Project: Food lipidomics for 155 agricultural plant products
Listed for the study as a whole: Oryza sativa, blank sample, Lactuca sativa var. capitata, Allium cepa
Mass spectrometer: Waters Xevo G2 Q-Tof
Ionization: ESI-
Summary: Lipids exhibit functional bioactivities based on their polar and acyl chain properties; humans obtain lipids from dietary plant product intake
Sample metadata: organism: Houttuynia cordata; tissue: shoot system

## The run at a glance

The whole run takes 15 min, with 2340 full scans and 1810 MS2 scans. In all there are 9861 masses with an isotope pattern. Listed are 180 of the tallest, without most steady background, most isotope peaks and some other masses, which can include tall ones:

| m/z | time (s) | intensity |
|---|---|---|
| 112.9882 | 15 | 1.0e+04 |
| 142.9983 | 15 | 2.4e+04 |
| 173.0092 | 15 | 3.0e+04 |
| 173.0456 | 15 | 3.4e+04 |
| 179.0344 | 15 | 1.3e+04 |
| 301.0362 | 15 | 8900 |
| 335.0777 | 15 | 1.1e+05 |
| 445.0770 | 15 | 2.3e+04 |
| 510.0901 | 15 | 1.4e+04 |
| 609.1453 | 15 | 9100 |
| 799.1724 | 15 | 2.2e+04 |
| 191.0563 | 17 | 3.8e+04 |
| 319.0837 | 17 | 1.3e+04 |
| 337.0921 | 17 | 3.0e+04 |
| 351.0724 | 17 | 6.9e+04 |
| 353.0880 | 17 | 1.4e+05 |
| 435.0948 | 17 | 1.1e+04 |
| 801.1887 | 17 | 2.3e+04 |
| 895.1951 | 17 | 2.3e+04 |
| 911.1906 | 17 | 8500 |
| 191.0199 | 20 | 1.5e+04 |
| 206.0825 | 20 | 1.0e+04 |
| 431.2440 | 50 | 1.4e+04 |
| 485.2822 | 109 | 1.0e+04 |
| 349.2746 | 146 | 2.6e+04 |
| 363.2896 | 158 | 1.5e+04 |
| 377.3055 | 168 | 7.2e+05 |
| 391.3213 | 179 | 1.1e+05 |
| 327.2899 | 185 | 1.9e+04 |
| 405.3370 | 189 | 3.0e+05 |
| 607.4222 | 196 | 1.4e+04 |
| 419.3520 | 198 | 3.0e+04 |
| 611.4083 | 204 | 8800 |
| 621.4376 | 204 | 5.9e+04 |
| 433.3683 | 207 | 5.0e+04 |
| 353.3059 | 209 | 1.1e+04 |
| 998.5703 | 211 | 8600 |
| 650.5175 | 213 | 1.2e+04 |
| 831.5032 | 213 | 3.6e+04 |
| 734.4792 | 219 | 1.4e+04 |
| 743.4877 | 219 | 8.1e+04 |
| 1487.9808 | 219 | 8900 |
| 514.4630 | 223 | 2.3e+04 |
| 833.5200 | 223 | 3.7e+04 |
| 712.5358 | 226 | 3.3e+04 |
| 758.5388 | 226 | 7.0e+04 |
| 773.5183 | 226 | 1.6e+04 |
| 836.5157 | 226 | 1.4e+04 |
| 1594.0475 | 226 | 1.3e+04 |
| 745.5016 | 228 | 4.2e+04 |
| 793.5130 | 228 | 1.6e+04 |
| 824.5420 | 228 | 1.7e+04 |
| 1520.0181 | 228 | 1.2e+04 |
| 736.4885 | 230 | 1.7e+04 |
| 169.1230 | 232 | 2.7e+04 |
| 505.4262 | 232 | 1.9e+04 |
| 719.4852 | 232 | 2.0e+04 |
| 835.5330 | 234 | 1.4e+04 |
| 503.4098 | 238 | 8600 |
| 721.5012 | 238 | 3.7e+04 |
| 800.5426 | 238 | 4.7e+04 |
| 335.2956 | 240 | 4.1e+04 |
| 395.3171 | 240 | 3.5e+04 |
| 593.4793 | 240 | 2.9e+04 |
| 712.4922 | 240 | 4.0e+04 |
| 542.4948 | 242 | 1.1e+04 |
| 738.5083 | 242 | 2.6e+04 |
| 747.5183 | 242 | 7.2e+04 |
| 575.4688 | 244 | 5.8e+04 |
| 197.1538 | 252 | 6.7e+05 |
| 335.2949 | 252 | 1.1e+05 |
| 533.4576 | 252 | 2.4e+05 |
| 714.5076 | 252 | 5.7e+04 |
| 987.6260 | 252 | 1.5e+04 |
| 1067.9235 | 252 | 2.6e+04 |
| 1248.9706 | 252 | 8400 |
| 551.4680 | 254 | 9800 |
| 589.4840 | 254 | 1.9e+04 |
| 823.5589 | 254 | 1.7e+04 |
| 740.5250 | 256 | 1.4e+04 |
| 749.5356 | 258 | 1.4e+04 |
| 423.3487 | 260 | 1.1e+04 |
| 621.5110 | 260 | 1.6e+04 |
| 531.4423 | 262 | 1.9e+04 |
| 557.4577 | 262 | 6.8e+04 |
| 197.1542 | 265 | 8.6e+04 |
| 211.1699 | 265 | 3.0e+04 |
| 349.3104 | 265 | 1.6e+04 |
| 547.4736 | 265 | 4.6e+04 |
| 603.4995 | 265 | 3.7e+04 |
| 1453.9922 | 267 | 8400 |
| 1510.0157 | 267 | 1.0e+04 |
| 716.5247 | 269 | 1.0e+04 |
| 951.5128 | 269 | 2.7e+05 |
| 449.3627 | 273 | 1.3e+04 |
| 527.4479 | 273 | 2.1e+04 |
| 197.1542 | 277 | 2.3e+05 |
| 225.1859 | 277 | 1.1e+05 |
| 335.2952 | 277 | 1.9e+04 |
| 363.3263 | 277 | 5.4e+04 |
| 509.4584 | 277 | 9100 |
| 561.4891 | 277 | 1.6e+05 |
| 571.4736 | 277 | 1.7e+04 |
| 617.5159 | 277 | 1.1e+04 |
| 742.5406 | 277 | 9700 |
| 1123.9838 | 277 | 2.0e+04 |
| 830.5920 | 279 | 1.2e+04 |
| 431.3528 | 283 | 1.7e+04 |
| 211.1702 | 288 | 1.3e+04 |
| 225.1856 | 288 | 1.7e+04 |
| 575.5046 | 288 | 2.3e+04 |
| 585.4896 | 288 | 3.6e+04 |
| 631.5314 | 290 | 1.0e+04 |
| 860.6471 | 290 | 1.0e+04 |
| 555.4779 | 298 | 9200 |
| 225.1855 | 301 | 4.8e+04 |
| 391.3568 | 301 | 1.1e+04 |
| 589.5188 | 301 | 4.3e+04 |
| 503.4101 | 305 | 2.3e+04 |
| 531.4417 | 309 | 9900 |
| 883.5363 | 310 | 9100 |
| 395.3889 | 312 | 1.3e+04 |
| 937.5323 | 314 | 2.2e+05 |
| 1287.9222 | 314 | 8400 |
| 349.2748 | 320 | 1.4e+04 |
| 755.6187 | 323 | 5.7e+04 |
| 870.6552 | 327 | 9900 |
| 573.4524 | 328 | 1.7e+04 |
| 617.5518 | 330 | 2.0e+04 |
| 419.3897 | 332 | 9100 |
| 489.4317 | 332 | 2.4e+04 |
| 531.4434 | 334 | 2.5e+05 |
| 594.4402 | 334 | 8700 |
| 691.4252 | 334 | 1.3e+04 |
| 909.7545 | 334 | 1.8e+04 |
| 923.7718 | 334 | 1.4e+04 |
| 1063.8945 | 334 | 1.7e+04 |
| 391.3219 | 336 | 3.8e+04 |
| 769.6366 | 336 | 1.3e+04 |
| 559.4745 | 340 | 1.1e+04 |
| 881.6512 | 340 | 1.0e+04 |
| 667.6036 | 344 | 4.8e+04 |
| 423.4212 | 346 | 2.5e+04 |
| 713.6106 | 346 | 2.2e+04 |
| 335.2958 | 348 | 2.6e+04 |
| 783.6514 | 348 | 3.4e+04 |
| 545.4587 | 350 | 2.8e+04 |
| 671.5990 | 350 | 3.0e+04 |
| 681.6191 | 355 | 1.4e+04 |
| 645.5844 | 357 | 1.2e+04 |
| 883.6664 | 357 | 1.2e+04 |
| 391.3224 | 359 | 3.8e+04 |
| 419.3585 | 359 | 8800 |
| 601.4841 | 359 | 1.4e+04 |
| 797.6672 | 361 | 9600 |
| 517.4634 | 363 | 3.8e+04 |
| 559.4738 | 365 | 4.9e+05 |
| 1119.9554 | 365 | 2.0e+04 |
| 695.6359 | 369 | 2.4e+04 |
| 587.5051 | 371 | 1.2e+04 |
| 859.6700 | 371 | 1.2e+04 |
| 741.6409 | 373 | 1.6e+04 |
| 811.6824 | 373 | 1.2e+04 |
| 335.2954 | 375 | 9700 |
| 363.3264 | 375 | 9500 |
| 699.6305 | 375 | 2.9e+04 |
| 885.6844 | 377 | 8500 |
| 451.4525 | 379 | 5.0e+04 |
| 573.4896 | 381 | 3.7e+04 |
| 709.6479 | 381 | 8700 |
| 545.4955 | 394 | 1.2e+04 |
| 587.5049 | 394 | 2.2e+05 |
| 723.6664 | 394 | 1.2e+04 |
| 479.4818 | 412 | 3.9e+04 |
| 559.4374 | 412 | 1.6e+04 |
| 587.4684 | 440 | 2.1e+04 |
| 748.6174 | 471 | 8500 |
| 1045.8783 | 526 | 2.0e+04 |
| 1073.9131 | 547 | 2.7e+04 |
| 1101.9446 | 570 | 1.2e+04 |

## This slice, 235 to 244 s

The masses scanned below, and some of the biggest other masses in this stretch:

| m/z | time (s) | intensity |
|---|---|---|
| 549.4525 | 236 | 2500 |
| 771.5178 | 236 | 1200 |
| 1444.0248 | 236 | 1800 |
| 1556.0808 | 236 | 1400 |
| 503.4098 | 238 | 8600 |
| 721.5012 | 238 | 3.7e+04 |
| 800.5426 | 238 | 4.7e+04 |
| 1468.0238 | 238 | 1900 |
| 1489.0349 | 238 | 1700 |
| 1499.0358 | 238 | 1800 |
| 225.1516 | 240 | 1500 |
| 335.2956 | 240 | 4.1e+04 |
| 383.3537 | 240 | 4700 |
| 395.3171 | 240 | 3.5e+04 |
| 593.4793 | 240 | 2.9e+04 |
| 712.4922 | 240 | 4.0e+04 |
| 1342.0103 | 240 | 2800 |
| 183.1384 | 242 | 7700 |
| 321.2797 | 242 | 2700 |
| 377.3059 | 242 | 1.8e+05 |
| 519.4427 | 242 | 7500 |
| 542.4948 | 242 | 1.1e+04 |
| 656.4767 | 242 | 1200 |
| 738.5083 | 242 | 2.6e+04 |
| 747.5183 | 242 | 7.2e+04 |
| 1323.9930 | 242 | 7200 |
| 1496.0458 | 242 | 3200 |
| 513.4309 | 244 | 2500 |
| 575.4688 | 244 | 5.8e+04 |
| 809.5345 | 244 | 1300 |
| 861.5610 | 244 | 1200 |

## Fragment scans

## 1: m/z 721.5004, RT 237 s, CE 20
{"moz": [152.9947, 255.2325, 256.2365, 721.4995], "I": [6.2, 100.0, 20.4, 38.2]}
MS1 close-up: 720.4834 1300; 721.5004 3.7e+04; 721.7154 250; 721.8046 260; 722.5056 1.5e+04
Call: Fragments are those of a phosphatidylglycerol (or its isomer BMP). Mass fits PG 16:0_16:0, C38H75O10P, as [M-H]-. Branching and the place of the chain on the backbone are not determined.
Peaks: 721.4995 precursor; 255.2325 C16H31O2-; 152.9947 C3H6O5P-

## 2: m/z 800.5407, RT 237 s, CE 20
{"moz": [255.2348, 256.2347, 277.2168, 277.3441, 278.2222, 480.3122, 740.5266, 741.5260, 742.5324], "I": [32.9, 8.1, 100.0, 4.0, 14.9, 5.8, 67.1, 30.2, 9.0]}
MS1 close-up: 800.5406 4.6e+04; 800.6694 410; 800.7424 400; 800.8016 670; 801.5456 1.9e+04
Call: phosphatidylcholine; PC 16:0_18:3; C42H78NO8P; [M+HCOO]-.
Peaks: 741.5260 C41H76NO8P-•; 277.2168 C18H29O2-

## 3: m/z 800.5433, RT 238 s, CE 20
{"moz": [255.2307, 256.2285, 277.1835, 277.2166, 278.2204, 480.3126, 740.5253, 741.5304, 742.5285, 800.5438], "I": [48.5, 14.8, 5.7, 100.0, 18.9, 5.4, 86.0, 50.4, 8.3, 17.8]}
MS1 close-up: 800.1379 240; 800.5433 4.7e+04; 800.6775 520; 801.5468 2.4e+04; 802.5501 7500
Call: The fragments point to phosphatidylcholine: PC 16:0_18:3, C42H78NO8P, [M+HCOO]-. Double-bond positions are not determined.
Peaks: 800.5438 precursor; 741.5304 C41H76NO8P-•; 740.5253 C41H75NO8P- (loss of C2H4O2); 277.2166 C18H29O2-; 256.2285 C15H30NO2-

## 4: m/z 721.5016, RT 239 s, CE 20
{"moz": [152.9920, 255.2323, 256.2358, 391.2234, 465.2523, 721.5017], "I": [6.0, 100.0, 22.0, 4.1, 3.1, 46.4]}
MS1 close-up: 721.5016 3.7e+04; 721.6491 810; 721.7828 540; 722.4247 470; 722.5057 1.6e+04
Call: C38H75O10P, seen as [M-H]-: PG 16:0_16:0. Compound class: phosphatidylglycerol (or its isomer BMP).
Peaks: 721.5017 precursor; 391.2234 C19H36O6P-; 255.2323 C16H31O2-

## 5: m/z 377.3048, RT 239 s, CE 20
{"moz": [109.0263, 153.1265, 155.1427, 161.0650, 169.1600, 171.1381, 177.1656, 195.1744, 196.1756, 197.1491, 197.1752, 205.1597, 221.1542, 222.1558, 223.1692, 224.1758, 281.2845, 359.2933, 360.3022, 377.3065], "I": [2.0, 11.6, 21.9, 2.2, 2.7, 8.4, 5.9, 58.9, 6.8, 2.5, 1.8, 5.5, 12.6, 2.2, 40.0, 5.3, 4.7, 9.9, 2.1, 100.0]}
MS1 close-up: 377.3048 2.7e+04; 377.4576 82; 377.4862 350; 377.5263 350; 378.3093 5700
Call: The ion is C24H41O3-. Estimated probability 0.94.
Peaks: 377.3065 precursor; 359.2933 C24H39O2- (loss of H2O); 281.2845 C19H37O- (loss of C5H4O2); 223.1692 C14H23O2-; 221.1542 C14H21O2-; 205.1597 C14H21O-; 195.1744 C13H23O-; 177.1656 C13H21-; 171.1381 C10H19O2-; 169.1600 C11H21O-

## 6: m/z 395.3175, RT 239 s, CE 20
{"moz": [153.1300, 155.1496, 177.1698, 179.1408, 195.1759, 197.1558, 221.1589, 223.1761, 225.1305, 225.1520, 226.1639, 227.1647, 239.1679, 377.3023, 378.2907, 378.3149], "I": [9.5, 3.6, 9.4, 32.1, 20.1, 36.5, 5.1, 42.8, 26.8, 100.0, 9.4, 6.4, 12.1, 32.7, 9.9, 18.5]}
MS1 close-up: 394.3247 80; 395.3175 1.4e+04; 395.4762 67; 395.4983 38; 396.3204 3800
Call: Best ion formula, uncertain: C24H43O4-. This scan alone may not settle the call. Some main peaks are unassigned, so the spectrum may be mixed.

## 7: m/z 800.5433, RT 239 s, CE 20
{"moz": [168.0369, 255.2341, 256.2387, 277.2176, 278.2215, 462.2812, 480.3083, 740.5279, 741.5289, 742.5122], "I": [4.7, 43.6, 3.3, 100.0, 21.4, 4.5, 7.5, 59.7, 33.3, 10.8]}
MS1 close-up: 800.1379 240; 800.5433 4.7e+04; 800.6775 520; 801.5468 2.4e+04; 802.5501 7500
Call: Level 3: PC 16:0_18:3 | C42H78NO8P | [M+HCOO]-. Chain lengths come from the fragments; sn-positions and double-bond positions are open.
Peaks: 742.5122 C41H75O9P-•; 741.5289 C41H76NO8P-•; 480.3083 C23H47NO7P-; 462.2812 C19H45NO9P-; 277.2176 C18H29O2-; 255.2341 C16H31O2-

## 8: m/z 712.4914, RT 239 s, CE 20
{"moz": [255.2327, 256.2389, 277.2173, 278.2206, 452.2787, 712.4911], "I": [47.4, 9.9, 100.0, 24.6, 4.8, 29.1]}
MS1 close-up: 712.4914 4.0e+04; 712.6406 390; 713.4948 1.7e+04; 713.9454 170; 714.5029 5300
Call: [M-H]- of PE 16:0_18:3, C39H72NO8P (rule-based lipid annotation).
Peaks: 712.4911 precursor; 452.2787 C21H43NO7P-; 277.2173 C18H29O2-; 255.2327 C16H31O2-

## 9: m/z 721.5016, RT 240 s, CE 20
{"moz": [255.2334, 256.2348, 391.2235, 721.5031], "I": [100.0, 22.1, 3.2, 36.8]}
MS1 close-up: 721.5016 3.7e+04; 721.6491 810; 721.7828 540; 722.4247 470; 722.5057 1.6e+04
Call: Level 3: PG 16:0_16:0 | C38H75O10P | [M-H]-. Branching and the place of the chain on the backbone are not determined.
Peaks: 721.5031 precursor; 255.2334 C16H31O2-

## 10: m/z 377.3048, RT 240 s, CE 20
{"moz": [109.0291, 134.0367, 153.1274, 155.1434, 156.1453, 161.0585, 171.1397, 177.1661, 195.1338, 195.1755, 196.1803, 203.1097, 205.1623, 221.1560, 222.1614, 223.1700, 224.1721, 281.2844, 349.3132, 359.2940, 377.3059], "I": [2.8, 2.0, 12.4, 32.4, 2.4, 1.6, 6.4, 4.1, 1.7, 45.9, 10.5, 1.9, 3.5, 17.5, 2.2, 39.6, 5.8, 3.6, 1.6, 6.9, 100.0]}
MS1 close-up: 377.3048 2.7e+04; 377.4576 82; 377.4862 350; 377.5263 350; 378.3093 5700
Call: The ion is C24H41O3-. Estimated probability 0.94.
Peaks: 377.3059 precursor; 359.2940 C24H39O2- (loss of H2O); 281.2844 C19H37O- (loss of C5H4O2); 223.1700 C14H23O2-; 195.1755 C13H23O-; 171.1397 C10H19O2-; 155.1434 C10H19O-; 153.1274 C10H17O-; 109.0291 C6H5O2-

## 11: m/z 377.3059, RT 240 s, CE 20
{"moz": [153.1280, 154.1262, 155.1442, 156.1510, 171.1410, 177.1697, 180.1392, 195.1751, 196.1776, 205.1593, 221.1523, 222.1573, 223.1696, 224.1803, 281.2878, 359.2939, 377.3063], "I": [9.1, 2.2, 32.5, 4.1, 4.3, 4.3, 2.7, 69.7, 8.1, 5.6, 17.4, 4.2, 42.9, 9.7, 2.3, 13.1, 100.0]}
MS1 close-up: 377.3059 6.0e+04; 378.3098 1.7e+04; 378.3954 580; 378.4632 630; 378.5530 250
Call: The ion is C24H41O3-. Estimated probability 0.94.
Peaks: 377.3063 precursor; 359.2939 C24H39O2- (loss of H2O); 223.1696 C14H23O2-; 205.1593 C14H21O-; 195.1751 C13H23O-; 155.1442 C10H19O-; 153.1280 C10H17O-

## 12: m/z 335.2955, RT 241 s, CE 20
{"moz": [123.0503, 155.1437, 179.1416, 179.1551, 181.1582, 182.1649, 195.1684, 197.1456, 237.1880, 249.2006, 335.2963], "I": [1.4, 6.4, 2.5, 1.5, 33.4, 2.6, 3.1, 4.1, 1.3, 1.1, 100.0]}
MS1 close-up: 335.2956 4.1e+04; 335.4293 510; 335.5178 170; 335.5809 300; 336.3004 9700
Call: Best ion formula, uncertain: C22H39O2-. This ion alone may not settle the call. Estimated probability 0.82.
Peaks: 335.2963 precursor; 181.1582 C12H21O-; 155.1437 C10H19O-

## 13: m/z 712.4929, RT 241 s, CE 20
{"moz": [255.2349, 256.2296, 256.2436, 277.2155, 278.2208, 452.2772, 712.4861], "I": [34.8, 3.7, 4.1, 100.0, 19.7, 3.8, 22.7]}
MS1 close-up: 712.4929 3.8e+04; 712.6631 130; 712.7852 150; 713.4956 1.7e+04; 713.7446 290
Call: [M-H]- of PE 16:0_18:3, C39H72NO8P (rule-based lipid annotation).
Peaks: 712.4861 precursor; 277.2155 C18H29O2-

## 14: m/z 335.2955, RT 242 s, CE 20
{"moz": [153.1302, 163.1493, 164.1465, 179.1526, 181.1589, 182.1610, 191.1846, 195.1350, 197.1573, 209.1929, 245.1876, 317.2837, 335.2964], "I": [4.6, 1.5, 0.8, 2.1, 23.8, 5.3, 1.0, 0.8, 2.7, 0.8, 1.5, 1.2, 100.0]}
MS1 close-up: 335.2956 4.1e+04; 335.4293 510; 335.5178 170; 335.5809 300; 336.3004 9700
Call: The ion is C22H39O2-. Estimated probability 0.94.
Peaks: 335.2964 precursor; 317.2837 C22H37O- (loss of H2O); 181.1589 C12H21O-; 163.1493 C12H19-

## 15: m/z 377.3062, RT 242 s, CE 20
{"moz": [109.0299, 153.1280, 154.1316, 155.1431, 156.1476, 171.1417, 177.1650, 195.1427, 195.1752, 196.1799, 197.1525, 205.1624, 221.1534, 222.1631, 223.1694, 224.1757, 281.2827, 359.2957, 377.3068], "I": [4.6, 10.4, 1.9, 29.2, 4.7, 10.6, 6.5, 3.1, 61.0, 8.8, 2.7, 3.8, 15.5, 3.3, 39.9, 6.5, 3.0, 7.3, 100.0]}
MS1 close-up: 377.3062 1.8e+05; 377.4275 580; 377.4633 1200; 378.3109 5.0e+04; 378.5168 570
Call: The ion is C24H41O3-. Estimated probability 0.94.
Peaks: 377.3068 precursor; 359.2957 C24H39O2- (loss of H2O); 281.2827 C19H37O- (loss of C5H4O2); 223.1694 C14H23O2-; 221.1534 C14H21O2-; 195.1752 C13H23O-; 177.1650 C13H21-; 155.1431 C10H19O-; 153.1280 C10H17O-; 109.0299 C6H5O2-

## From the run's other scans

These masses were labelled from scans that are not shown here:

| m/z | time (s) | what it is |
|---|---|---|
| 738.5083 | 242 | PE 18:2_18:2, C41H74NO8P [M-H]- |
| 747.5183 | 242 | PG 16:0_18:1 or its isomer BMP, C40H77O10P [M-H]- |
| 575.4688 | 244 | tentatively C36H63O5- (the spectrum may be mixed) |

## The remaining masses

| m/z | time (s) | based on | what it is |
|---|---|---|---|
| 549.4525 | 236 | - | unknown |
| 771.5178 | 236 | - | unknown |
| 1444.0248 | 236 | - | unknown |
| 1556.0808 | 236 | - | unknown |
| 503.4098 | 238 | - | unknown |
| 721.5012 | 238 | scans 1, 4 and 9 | PG 16:0_16:0 or its isomer BMP, C38H75O10P [M-H]- |
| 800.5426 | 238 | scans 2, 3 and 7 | PC 16:0_18:3, C42H78NO8P [M+HCOO]- |
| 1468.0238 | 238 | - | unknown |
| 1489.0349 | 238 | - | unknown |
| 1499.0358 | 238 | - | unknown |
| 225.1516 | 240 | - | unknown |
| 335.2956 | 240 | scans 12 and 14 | tentatively C22H39O2- |
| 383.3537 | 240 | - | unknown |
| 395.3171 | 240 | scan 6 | tentatively C24H43O4- (the spectrum may be mixed) |
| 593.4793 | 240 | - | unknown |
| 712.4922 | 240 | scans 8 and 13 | PE 16:0_18:3, C39H72NO8P [M-H]- |
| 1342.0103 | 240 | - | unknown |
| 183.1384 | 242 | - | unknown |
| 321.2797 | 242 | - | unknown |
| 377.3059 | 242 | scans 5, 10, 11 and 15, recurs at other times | C24H41O3- (perhaps background, or a peak's tail) |
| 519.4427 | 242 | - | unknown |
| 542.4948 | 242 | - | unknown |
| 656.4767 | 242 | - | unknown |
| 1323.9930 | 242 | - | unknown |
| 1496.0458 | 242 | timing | probably [2M-H]- of the molecule that gives 747.5183 (PG 16:0_18:1 or its isomer BMP) |
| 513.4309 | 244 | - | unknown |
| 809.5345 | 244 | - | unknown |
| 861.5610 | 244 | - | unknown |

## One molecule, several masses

- At 242 s, 2 masses probably come from one molecule, PG 16:0_18:1 or its isomer BMP (C40H77O10P): 747.5183 [M-H]- and 1496.0458 [2M-H]-.